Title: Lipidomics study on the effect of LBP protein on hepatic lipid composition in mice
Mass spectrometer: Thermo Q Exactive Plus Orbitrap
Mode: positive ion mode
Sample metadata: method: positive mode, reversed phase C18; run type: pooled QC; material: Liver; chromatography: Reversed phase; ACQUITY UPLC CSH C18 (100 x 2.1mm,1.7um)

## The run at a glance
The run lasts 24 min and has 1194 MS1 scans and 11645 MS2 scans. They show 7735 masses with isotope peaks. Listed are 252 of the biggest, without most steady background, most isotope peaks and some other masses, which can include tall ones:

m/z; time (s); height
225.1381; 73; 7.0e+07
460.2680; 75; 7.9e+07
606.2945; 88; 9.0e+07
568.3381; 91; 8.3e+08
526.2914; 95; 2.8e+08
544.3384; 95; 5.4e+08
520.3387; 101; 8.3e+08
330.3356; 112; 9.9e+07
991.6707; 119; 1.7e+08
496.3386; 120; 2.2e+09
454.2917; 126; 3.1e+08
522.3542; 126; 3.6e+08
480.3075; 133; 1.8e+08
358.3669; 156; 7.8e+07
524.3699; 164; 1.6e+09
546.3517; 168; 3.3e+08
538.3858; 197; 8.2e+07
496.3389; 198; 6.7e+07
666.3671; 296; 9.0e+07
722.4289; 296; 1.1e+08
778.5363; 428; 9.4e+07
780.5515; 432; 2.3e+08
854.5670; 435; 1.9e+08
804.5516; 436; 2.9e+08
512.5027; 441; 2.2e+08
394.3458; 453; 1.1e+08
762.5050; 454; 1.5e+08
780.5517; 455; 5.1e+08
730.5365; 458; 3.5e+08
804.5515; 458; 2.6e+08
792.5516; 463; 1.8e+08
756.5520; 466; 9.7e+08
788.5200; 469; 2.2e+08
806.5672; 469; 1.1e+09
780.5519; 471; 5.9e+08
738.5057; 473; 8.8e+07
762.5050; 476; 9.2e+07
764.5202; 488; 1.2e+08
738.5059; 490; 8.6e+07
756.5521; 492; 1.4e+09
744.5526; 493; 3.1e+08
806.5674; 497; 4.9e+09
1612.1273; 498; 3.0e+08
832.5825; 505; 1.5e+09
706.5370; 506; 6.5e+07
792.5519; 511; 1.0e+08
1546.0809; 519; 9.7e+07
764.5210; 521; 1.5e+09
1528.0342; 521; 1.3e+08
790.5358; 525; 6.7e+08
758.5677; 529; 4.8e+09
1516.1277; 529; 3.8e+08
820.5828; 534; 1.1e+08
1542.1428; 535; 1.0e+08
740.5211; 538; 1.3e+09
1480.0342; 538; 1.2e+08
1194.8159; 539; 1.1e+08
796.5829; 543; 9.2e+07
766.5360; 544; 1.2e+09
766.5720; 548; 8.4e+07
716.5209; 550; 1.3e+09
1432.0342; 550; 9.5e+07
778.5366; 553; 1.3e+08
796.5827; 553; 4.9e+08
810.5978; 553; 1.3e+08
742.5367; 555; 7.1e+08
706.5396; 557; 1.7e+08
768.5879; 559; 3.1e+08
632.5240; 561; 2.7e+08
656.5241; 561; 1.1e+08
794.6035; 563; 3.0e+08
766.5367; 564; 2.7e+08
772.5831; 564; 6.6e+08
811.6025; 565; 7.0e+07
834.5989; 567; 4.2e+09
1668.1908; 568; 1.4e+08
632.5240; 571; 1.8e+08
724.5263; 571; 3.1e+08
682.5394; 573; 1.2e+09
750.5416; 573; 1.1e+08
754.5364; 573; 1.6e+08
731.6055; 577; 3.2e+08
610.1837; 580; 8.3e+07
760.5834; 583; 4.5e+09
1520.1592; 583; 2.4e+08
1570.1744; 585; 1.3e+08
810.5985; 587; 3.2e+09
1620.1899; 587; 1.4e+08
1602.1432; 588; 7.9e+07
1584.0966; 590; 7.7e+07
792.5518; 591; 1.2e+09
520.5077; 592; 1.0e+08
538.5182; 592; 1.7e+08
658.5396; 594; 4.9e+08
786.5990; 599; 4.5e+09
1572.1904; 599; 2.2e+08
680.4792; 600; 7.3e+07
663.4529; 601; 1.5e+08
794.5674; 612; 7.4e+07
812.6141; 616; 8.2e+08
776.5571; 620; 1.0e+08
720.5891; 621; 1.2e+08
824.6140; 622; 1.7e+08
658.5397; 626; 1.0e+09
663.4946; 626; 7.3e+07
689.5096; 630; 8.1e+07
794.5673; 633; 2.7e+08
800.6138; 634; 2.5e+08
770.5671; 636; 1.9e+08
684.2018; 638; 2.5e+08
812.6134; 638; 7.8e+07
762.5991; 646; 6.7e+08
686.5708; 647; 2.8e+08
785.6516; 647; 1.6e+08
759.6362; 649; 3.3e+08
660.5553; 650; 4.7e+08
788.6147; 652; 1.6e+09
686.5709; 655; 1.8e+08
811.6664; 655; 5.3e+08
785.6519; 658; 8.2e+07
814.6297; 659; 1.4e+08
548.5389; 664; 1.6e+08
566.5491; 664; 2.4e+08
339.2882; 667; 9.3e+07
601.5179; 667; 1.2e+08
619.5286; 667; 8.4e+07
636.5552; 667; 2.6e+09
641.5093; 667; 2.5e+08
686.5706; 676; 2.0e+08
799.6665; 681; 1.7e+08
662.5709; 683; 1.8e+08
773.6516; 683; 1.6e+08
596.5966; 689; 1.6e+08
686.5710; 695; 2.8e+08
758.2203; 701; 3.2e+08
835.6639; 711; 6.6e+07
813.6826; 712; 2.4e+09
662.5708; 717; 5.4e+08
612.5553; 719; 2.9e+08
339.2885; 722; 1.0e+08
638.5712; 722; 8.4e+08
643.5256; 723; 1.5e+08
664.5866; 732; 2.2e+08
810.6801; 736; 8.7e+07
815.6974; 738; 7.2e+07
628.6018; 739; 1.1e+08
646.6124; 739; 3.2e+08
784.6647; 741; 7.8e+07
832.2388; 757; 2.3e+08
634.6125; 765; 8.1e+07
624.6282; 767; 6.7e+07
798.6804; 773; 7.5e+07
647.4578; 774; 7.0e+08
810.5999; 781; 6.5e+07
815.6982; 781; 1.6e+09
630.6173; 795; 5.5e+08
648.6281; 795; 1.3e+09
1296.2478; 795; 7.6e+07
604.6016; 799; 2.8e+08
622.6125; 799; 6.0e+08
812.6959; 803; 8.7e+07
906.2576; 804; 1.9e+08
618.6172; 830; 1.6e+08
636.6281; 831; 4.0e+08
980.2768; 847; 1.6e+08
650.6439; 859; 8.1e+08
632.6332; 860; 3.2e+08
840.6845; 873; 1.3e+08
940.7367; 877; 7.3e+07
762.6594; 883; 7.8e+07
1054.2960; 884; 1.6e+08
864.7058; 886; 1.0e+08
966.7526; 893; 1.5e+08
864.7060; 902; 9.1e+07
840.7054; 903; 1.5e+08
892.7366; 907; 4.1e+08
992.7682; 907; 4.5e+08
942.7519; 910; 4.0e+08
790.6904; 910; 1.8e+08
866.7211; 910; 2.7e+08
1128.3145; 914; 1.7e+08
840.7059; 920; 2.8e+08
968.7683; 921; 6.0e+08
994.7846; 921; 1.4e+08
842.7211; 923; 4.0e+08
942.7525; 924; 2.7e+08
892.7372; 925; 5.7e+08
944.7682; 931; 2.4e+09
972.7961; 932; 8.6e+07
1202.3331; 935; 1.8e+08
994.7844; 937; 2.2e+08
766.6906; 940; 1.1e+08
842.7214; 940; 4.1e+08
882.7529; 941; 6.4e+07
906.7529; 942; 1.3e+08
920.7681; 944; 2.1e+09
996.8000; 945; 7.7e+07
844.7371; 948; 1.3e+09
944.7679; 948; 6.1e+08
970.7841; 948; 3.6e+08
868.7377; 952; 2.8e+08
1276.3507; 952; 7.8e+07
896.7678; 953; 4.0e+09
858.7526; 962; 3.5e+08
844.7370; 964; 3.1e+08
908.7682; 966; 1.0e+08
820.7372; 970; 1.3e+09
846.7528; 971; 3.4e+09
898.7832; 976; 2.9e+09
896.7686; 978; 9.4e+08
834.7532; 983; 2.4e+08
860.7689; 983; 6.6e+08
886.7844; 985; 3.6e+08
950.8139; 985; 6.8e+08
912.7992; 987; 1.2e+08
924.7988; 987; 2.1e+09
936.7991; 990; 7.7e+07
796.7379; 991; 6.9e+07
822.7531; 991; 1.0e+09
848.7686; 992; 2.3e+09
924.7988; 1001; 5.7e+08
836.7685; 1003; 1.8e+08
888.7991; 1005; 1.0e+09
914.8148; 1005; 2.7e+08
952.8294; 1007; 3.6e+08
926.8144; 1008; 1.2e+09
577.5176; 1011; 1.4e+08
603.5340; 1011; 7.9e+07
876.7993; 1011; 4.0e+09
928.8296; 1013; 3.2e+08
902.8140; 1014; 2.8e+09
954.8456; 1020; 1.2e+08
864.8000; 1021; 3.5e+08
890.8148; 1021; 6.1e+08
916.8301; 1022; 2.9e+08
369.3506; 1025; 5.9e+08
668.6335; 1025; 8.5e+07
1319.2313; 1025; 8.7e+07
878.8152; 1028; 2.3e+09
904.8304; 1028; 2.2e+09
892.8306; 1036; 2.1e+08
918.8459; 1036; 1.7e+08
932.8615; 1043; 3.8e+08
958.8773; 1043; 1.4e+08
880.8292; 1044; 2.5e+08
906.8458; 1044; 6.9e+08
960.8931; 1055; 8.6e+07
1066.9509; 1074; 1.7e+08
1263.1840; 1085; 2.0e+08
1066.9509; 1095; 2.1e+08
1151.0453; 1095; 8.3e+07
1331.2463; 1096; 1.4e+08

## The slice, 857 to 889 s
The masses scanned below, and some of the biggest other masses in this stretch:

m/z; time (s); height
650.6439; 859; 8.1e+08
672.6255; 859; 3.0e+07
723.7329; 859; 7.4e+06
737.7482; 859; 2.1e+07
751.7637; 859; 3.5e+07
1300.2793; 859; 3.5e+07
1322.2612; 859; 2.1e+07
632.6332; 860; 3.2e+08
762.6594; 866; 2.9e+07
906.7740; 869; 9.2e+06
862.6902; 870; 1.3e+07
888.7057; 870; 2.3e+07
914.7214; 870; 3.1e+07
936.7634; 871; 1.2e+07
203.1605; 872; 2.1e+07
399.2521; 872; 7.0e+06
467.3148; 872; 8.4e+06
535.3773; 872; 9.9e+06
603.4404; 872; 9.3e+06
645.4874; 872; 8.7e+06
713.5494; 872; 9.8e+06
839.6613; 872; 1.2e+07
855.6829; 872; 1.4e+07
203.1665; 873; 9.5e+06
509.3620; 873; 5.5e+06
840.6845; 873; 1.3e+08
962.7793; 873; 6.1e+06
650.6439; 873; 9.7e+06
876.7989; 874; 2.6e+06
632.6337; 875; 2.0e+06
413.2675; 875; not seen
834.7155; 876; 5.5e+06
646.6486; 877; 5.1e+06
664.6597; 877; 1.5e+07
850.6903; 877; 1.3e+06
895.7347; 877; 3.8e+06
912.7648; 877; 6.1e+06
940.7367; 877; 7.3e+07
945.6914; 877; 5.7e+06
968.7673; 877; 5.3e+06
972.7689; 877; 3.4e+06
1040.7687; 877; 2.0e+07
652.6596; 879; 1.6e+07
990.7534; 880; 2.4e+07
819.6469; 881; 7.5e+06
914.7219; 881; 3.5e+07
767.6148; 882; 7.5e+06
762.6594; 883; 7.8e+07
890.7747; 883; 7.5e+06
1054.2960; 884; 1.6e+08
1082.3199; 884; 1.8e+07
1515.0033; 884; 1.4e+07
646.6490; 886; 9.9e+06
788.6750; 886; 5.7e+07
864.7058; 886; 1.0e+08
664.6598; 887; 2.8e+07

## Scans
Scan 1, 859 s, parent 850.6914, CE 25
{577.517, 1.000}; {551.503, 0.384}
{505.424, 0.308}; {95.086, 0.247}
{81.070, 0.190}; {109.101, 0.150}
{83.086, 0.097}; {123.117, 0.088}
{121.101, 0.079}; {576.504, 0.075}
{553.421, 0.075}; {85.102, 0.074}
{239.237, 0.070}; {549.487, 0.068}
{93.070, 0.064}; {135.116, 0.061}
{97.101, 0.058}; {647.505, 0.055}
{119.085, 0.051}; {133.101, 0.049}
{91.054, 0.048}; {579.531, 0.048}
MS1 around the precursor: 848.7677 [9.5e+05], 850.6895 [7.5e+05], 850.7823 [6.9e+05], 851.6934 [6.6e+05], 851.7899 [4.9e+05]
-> Tentative composition C54H92NO6+.
Assigned peaks: 647.505: C43H67O4+; 551.503: C35H67O4+; 549.487: C35H65O4+; 505.424: C32H57O4+; 239.237: C16H31O+; 135.116: C10H15+; 133.101: C10H13+; 123.117: C9H15+; 121.101: C9H13+; 119.085: C9H11+; 109.101: C8H13+; 97.101: C7H13+; 95.086: C7H11+; 93.070: C7H9+; 91.054: C7H7+; 85.102: C6H13+; 83.086: C6H11+; 81.070: C6H9+

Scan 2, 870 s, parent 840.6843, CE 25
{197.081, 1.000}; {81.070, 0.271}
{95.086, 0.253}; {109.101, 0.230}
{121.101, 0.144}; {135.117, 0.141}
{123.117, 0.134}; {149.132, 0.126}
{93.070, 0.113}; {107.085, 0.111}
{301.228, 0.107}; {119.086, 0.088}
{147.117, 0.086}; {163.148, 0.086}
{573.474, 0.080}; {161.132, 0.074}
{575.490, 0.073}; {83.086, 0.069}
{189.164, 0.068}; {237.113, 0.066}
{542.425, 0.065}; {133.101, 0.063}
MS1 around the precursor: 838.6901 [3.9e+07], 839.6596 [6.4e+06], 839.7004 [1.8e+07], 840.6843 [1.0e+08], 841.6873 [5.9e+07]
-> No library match. No confident formula. By mass alone: 163.148 C12H19+, 147.117 C11H15+, 135.117 C10H15+, 133.101 C10H13+, 123.117 C9H15+, 121.101 C9H13+, 119.086 C9H11+, 109.101 C8H13+, 107.085 C8H11+, 95.086 C7H11+, 93.070 C7H9+, 83.086 C6H11+, 81.070 C6H9+.

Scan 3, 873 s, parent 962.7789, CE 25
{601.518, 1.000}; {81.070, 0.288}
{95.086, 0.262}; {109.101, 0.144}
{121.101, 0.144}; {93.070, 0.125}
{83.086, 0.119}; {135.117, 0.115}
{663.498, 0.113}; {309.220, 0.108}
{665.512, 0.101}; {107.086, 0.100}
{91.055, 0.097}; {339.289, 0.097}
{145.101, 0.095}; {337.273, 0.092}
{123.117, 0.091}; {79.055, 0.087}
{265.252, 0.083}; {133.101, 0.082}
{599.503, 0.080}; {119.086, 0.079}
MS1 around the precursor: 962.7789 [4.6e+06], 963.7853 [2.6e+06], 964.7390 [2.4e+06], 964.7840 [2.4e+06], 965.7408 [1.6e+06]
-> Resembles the [M+NH4]+ spectrum of TG 58:9 (m/z 946.7858); the precursor differs by +O. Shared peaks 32, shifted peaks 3. Ion C61H104NO7+, neutral C61H100O7. The scaffold is a hypothesis.
Assigned peaks: 665.512: C43H69O5+; 663.498: C43H67O5+; 601.518: C39H69O4+; 339.289: C21H39O3+; 337.273: C21H37O3+; 265.252: C18H33O+; 145.101: C11H13+; 135.117: C10H15+; 133.101: C10H13+; 123.117: C9H15+; 121.101: C9H13+; 119.086: C9H11+; 109.101: C8H13+; 107.086: C8H11+; 95.086: C7H11+; 93.070: C7H9+; 91.055: C7H7+

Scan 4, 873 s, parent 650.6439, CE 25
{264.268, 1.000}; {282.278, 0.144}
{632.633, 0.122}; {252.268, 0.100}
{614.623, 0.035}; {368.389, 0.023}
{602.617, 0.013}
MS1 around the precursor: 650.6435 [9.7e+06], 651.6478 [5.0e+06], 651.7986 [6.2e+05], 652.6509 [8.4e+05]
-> [M+H]+ of Cer 18:1;O2/24:0, C42H83NO3 (rule-based lipid annotation).
Assigned peaks: 632.633: C42H82NO2+ loss of H2O; 282.278: C18H36NO+; 264.268: C18H34N+; 252.268: C17H34N+

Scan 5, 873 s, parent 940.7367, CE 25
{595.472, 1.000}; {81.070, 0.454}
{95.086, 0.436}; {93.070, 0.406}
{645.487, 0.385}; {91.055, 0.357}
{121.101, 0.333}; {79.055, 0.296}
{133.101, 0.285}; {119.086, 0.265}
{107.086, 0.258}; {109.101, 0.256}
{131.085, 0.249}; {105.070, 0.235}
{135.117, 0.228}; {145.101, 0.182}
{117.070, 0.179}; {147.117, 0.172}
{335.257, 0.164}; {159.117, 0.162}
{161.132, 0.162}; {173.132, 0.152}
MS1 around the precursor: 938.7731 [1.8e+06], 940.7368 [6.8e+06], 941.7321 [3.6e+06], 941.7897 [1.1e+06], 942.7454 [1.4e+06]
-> triacylglycerol; TG 58:12; C61H94O6; [M+NH4]+.
Assigned peaks: 645.487: C43H65O4+; 595.472: C39H63O4+; 335.257: C21H35O3+; 173.132: C13H17+; 161.132: C12H17+; 159.117: C12H15+; 147.117: C11H15+; 145.101: C11H13+; 135.117: C10H15+; 133.101: C10H13+; 131.085: C10H11+; 121.101: C9H13+; 119.086: C9H11+; 117.070: C9H9+; 109.101: C8H13+; 107.086: C8H11+; 105.070: C8H9+; 95.086: C7H11+; 93.070: C7H9+; 91.055: C7H7+; 81.070: C6H9+; 79.055: C6H7+

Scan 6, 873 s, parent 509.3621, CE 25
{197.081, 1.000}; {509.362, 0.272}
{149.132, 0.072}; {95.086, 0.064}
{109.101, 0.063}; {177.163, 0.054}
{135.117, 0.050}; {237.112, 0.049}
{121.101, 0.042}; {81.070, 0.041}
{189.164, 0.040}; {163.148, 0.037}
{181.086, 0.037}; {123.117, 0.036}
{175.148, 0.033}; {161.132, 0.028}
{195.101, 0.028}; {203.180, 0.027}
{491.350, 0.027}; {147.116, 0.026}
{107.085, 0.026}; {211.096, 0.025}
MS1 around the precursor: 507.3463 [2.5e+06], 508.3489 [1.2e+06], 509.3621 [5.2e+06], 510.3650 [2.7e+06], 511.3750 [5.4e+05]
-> Tentative composition C33H49O4+.
Assigned peaks: 509.362: precursor; 237.112: C13H17O4+; 197.081: C10H13O4+; 189.164: C14H21+; 177.163: C13H21+; 149.132: C11H17+; 135.117: C10H15+; 121.101: C9H13+; 109.101: C8H13+; 95.086: C7H11+; 81.070: C6H9+

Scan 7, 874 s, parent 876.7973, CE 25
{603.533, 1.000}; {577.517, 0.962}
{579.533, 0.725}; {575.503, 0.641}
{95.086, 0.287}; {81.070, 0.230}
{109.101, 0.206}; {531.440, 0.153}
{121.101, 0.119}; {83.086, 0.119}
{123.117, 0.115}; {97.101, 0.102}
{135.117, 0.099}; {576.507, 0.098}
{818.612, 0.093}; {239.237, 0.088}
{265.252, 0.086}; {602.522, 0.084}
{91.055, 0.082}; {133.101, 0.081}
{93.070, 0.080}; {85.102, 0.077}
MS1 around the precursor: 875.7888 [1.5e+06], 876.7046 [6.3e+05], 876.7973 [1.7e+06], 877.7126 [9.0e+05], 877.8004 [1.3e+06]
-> triacylglycerol; TG 52:2; C55H102O6; [M+NH4]+.
Assigned peaks: 603.533: C39H71O4+; 575.503: C37H67O4+; 265.252: C18H33O+; 239.237: C16H31O+; 135.117: C10H15+; 133.101: C10H13+; 123.117: C9H15+; 121.101: C9H13+; 109.101: C8H13+; 97.101: C7H13+; 95.086: C7H11+; 93.070: C7H9+; 91.055: C7H7+; 85.102: C6H13+; 83.086: C6H11+; 81.070: C6H9+

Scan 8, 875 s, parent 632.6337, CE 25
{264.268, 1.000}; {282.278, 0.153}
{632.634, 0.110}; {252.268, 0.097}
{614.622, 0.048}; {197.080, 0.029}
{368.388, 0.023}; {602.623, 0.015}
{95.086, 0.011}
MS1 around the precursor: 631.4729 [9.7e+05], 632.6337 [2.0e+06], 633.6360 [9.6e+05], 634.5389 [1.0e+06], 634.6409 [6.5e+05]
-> Level 3: Cer 18:1;O2/24:0 | C42H83NO3 | [M+H-H2O]+.
Assigned peaks: 632.634: precursor; 614.622: C42H80NO+ loss of H2O; 282.278: C18H36NO+; 264.268: C18H34N+; 252.268: C17H34N+

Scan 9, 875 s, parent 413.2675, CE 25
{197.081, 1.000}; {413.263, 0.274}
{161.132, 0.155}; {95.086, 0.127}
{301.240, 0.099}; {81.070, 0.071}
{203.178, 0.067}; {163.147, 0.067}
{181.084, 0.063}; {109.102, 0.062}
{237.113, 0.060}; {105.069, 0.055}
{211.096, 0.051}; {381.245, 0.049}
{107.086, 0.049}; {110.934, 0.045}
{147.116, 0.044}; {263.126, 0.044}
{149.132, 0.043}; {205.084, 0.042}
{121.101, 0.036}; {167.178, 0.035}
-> Tentative composition C26H37O4+.
Assigned peaks: 381.245: C25H33O3+ loss of CH4O; 237.113: C13H17O4+ loss of C13H20; 211.096: C11H15O4+; 197.081: C10H13O4+; 149.132: C11H17+; 109.102: C8H13+; 107.086: C8H11+; 105.069: C8H9+; 95.086: C7H11+; 81.070: C6H9+

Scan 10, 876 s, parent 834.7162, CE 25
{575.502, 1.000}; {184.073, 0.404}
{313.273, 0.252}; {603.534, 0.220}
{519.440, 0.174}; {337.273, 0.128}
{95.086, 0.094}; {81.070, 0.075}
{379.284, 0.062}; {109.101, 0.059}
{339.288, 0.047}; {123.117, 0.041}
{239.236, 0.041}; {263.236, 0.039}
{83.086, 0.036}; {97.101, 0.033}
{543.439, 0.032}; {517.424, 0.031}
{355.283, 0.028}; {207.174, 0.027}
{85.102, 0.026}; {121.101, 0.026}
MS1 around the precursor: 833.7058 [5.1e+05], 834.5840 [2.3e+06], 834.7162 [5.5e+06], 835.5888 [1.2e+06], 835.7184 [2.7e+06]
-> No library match. No confident formula. By mass alone: 109.101 C8H13+, 95.086 C7H11+, 81.070 C6H9+.

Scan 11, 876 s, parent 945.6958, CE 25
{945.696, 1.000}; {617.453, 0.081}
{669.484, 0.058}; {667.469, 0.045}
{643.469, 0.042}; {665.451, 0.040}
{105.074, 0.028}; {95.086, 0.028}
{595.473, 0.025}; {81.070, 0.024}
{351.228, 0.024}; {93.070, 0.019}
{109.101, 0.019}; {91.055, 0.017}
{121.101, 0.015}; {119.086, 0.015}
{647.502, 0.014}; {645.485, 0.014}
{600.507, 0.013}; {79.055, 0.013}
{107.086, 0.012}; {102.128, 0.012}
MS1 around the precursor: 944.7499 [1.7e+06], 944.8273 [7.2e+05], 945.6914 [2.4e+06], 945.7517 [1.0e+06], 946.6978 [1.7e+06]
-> Elutes with scan 5, and the two masses fit one molecule, C61H94O6, as [M+NH4]+ there and [M+Na]+ here. The ion is then C61H94NaO6+.
Assigned peaks: 945.696: precursor; 669.484: C43H66NaO4+; 667.469: C43H64NaO4+; 645.485: C41H66NaO4+; 643.469: C41H64NaO4+; 617.453: C39H62NaO4+; 351.228: C22H32NaO2+; 121.101: C9H13+; 119.086: C9H11+; 109.101: C8H13+; 107.086: C8H11+; 95.086: C7H11+; 93.070: C7H9+; 91.055: C7H7+; 81.070: C6H9+; 79.055: C6H7+

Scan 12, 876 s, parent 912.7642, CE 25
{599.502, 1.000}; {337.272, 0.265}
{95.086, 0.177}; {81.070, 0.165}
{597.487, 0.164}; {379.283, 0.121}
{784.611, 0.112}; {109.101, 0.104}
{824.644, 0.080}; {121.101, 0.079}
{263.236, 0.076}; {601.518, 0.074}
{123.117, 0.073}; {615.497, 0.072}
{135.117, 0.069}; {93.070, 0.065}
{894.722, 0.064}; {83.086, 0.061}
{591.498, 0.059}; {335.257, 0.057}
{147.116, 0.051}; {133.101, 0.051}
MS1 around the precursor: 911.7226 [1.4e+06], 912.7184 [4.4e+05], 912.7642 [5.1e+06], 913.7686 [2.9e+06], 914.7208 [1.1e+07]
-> Tentative composition C57H102NO7+.
Assigned peaks: 784.611: C48H82NO7+ loss of C9H20; 615.497: C39H67O5+; 601.518: C39H69O4+; 599.502: C39H67O4+; 597.487: C39H65O4+; 591.498: C37H67O5+; 147.116: C11H15+; 135.117: C10H15+; 133.101: C10H13+; 123.117: C9H15+; 121.101: C9H13+; 109.101: C8H13+; 95.086: C7H11+; 93.070: C7H9+; 83.086: C6H11+; 81.070: C6H9+

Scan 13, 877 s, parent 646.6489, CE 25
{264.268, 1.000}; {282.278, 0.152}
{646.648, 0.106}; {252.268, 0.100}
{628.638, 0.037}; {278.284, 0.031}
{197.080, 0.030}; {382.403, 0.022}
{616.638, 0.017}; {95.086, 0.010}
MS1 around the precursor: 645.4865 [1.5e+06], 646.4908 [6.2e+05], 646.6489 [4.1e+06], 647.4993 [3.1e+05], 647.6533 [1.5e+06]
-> [M+H-H2O]+ of Cer 18:1;O2/25:0, C43H85NO3 (rule-based lipid annotation).
Assigned peaks: 646.648: precursor; 252.268: C17H34N+

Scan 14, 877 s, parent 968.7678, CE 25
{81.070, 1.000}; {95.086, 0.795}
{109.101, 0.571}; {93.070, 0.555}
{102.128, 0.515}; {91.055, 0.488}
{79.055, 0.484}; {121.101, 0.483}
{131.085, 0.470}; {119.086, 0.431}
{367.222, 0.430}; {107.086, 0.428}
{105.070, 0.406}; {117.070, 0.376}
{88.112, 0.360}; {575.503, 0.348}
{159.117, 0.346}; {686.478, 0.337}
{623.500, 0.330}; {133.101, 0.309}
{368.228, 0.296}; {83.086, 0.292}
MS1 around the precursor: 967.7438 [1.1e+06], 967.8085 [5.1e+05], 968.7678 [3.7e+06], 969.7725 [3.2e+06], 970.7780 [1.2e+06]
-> Composition C63H102NO6+; not identified further. Likely class: Glycerolipids.
Assigned peaks: 686.478: C44H64NO5+; 575.503: C37H67O4+; 159.117: C12H15+; 133.101: C10H13+; 131.085: C10H11+; 121.101: C9H13+; 119.086: C9H11+; 117.070: C9H9+; 109.101: C8H13+; 107.086: C8H11+; 105.070: C8H9+; 95.086: C7H11+; 93.070: C7H9+; 91.055: C7H7+; 83.086: C6H11+; 81.070: C6H9+; 79.055: C6H7+

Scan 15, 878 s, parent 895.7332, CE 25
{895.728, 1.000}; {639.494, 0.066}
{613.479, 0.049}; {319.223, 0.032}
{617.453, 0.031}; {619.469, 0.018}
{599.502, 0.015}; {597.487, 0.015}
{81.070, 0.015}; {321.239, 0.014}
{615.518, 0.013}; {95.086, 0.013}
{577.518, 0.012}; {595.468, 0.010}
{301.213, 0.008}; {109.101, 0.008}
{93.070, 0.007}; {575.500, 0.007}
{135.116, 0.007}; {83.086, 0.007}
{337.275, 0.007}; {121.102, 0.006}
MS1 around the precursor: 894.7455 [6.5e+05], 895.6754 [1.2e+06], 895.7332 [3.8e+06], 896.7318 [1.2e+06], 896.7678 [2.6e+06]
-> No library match. No confident formula. By mass alone: 135.116 C10H15+, 121.102 C9H13+, 109.101 C8H13+, 95.086 C7H11+, 93.070 C7H9+, 83.086 C6H11+, 81.070 C6H9+.

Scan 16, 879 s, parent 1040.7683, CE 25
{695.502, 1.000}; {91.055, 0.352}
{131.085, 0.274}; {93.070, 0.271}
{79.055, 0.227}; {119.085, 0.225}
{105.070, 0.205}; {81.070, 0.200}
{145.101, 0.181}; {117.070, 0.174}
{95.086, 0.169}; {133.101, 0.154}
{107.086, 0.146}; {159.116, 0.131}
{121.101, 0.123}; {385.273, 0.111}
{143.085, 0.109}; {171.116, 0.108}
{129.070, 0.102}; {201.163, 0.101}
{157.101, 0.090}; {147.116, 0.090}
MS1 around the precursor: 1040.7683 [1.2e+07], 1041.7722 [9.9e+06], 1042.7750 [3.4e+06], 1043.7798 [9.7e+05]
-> Tentative composition C69H102NO6+.
Assigned peaks: 695.502: C47H67O4+; 385.273: C25H37O3+; 201.163: C15H21+; 171.116: C13H15+; 159.116: C12H15+; 157.101: C12H13+; 147.116: C11H15+; 145.101: C11H13+; 143.085: C11H11+; 133.101: C10H13+; 131.085: C10H11+; 129.070: C10H9+; 121.101: C9H13+; 119.085: C9H11+; 117.070: C9H9+; 107.086: C8H11+; 105.070: C8H9+; 95.086: C7H11+; 93.070: C7H9+; 91.055: C7H7+; 81.070: C6H9+; 79.055: C6H7+

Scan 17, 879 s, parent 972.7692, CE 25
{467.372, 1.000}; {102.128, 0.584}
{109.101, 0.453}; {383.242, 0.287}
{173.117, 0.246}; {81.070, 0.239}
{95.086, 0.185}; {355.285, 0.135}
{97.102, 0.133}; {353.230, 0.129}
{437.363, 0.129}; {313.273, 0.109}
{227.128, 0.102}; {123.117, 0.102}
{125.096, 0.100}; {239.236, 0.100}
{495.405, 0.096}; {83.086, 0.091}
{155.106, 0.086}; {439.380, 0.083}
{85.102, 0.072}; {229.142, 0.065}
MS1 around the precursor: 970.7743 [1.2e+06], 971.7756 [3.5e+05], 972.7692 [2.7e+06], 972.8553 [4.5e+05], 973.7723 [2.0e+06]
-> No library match. No confident formula. By mass alone: 123.117 C9H15+, 109.101 C8H13+, 102.128 C6H16N+, 97.102 C7H13+, 95.086 C7H11+, 85.102 C6H13+, 83.086 C6H11+, 81.070 C6H9+.

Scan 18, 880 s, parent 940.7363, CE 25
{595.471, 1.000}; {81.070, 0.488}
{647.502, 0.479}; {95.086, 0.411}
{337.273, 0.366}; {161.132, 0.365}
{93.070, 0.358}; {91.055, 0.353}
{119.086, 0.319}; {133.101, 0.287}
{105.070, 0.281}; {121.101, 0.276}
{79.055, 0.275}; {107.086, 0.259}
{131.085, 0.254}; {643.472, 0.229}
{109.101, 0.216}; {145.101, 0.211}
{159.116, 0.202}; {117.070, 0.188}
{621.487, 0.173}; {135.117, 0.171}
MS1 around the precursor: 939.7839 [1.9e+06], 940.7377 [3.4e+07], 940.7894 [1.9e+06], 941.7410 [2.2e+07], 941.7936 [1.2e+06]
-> Lipid: TG 58:12 (C61H94O6, [M+NH4]+).
Assigned peaks: 647.502: C43H67O4+; 643.472: C43H63O4+; 621.487: C41H65O4+; 595.471: C39H63O4+; 337.273: C21H37O3+; 161.132: C12H17+; 159.116: C12H15+; 145.101: C11H13+; 135.117: C10H15+; 133.101: C10H13+; 131.085: C10H11+; 121.101: C9H13+; 119.086: C9H11+; 117.070: C9H9+; 109.101: C8H13+; 107.086: C8H11+; 105.070: C8H9+; 95.086: C7H11+; 93.070: C7H9+; 91.055: C7H7+; 81.070: C6H9+; 79.055: C6H7+

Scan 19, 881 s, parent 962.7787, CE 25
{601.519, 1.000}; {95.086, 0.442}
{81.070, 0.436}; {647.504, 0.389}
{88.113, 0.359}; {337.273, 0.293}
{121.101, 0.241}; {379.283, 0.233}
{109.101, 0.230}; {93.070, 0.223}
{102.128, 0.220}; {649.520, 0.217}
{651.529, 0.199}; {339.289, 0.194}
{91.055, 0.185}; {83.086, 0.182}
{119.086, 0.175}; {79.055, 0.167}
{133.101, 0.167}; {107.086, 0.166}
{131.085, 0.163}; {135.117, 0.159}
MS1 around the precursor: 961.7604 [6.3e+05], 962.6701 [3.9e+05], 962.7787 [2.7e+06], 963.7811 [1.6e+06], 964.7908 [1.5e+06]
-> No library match. No confident formula. By mass alone: 135.117 C10H15+, 133.101 C10H13+, 131.085 C10H11+, 121.101 C9H13+, 119.086 C9H11+, 109.101 C8H13+, 107.086 C8H11+, 102.128 C6H16N+, 95.086 C7H11+, 93.070 C7H9+, 91.055 C7H7+, 88.113 C5H14N+, 83.086 C6H11+, 81.070 C6H9+, 79.055 C6H7+. Commonly read as 91.055 (benzyl or tropylium), though other structures fit.

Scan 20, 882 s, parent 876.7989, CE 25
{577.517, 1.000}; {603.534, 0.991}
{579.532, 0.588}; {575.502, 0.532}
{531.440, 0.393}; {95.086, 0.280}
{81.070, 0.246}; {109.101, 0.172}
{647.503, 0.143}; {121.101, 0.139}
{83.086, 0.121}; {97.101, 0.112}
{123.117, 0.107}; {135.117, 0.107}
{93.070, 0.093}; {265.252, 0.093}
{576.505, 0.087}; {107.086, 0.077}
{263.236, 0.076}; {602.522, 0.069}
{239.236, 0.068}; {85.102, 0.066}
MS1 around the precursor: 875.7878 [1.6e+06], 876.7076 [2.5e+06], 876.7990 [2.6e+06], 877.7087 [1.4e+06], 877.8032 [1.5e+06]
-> Lipid: TG 52:2 (C55H102O6, [M+NH4]+). Sum composition; the individual chains are not resolved.
Assigned peaks: 603.534: C39H71O4+; 575.502: C37H67O4+; 265.252: C18H33O+; 263.236: C18H31O+; 135.117: C10H15+; 123.117: C9H15+; 121.101: C9H13+; 109.101: C8H13+; 107.086: C8H11+; 97.101: C7H13+; 95.086: C7H11+; 93.070: C7H9+; 85.102: C6H13+; 83.086: C6H11+; 81.070: C6H9+

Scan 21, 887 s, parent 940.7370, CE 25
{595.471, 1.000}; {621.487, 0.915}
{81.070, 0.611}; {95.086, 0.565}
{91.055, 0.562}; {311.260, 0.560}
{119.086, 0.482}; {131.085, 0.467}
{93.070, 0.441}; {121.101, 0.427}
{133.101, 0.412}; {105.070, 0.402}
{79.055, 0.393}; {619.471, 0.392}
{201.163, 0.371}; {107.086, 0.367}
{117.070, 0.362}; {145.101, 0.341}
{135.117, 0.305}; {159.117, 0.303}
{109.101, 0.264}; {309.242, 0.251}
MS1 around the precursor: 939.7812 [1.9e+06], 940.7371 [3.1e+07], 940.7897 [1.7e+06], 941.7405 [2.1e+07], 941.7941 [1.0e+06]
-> [M+NH4]+ of TG 58:12, C61H94O6 (rule-based lipid annotation). Only the total of carbons and double bonds is known.
Assigned peaks: 621.487: C41H65O4+; 619.471: C41H63O4+; 595.471: C39H63O4+; 311.260: C19H35O3+; 309.242: C19H33O3+; 201.163: C15H21+; 159.117: C12H15+; 145.101: C11H13+; 135.117: C10H15+; 133.101: C10H13+; 131.085: C10H11+; 121.101: C9H13+; 119.086: C9H11+; 117.070: C9H9+; 109.101: C8H13+; 107.086: C8H11+; 105.070: C8H9+; 95.086: C7H11+; 93.070: C7H9+; 91.055: C7H7+; 81.070: C6H9+; 79.055: C6H7+

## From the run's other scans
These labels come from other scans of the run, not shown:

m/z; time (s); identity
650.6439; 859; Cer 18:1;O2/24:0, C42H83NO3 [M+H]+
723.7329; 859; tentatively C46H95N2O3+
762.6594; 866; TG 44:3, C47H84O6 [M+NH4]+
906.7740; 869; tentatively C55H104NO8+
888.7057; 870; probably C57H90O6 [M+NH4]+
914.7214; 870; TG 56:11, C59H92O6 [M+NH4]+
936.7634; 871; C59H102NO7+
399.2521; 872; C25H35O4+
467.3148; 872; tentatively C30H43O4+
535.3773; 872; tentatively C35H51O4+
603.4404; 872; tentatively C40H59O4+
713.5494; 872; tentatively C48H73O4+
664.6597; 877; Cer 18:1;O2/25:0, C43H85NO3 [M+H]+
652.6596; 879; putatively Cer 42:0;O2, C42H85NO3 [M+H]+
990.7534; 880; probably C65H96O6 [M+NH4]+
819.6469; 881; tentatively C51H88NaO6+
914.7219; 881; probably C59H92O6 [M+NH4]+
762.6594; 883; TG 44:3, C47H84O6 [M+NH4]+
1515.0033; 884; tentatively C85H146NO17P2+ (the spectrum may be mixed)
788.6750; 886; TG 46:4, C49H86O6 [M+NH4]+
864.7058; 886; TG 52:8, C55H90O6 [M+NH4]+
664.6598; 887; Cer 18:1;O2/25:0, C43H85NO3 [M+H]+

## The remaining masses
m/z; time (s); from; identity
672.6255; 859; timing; probably [M+Na]+ of the molecule that gives 650.6439 (Cer 18:1;O2/24:0)
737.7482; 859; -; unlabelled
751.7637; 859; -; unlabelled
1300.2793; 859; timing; probably [2M+H]+ of the molecule that gives 650.6439 (Cer 18:1;O2/24:0)
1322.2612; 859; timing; probably [2M+Na]+ of the molecule that gives 650.6439 (Cer 18:1;O2/24:0)
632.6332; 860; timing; probably [M+H-H2O]+ of the molecule that gives 650.6439 (Cer 18:1;O2/24:0)
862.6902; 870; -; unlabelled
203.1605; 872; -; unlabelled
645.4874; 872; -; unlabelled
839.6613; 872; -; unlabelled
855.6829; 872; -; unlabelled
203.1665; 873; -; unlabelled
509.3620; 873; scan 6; tentatively C33H49O4+
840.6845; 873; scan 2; unlabelled
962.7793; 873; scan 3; probably C61H100O7 [M+NH4]+
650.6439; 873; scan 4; Cer 18:1;O2/24:0, C42H83NO3 [M+H]+
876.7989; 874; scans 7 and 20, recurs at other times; TG 52:2, C55H102O6 [M+NH4]+ (perhaps background, or a peak's tail)
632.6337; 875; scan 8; Cer 18:1;O2/24:0, C42H83NO3 [M+H-H2O]+
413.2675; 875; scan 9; tentatively C26H37O4+ (not in the survey scan, so doubtful)
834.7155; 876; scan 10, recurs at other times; unlabelled (perhaps background, or a peak's tail)
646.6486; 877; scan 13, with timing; probably [M+H-H2O]+ of the molecule that gives 664.6597 (Cer 18:1;O2/25:0)
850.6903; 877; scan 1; tentatively C54H92NO6+
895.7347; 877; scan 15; unlabelled
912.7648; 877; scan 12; tentatively C57H102NO7+
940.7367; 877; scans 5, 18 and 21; TG 58:12, C61H94O6 [M+NH4]+
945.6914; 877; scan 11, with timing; probably [M+Na]+ of the molecule that gives 940.7367 (TG 58:12)
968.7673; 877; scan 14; C63H102NO6+
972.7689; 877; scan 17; unlabelled
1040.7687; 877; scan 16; tentatively C69H102NO6+
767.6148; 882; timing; probably [M+Na]+ of the molecule that gives 762.6594 (TG 44:3)
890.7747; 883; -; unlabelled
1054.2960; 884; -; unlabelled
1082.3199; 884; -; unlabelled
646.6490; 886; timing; probably [M+H-H2O]+ of the molecule that gives 664.6598 (Cer 18:1;O2/25:0)

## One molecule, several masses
- At 859 s, 5 masses probably come from one molecule, Cer 18:1;O2/24:0 (C42H83NO3): 650.6439 [M+H]+, 672.6255 [M+Na]+, 632.6332 [M+H-H2O]+, 1300.2793 [2M+H]+ and 1322.2612 [2M+Na]+.
- At 877 s, 2 masses probably come from one molecule, TG 58:12 (C61H94O6): 940.7367 [M+NH4]+ and 945.6914 [M+Na]+.
- At 877 s, 2 masses probably come from one molecule, Cer 18:1;O2/25:0 (C43H85NO3): 664.6597 [M+H]+ and 646.6486 [M+H-H2O]+.
- At 883 s, 2 masses probably come from one molecule, TG 44:3 (C47H84O6): 762.6594 [M+NH4]+ and 767.6148 [M+Na]+.
- At 887 s, 2 masses probably come from one molecule, Cer 18:1;O2/25:0 (C43H85NO3): 664.6598 [M+H]+ and 646.6490 [M+H-H2O]+.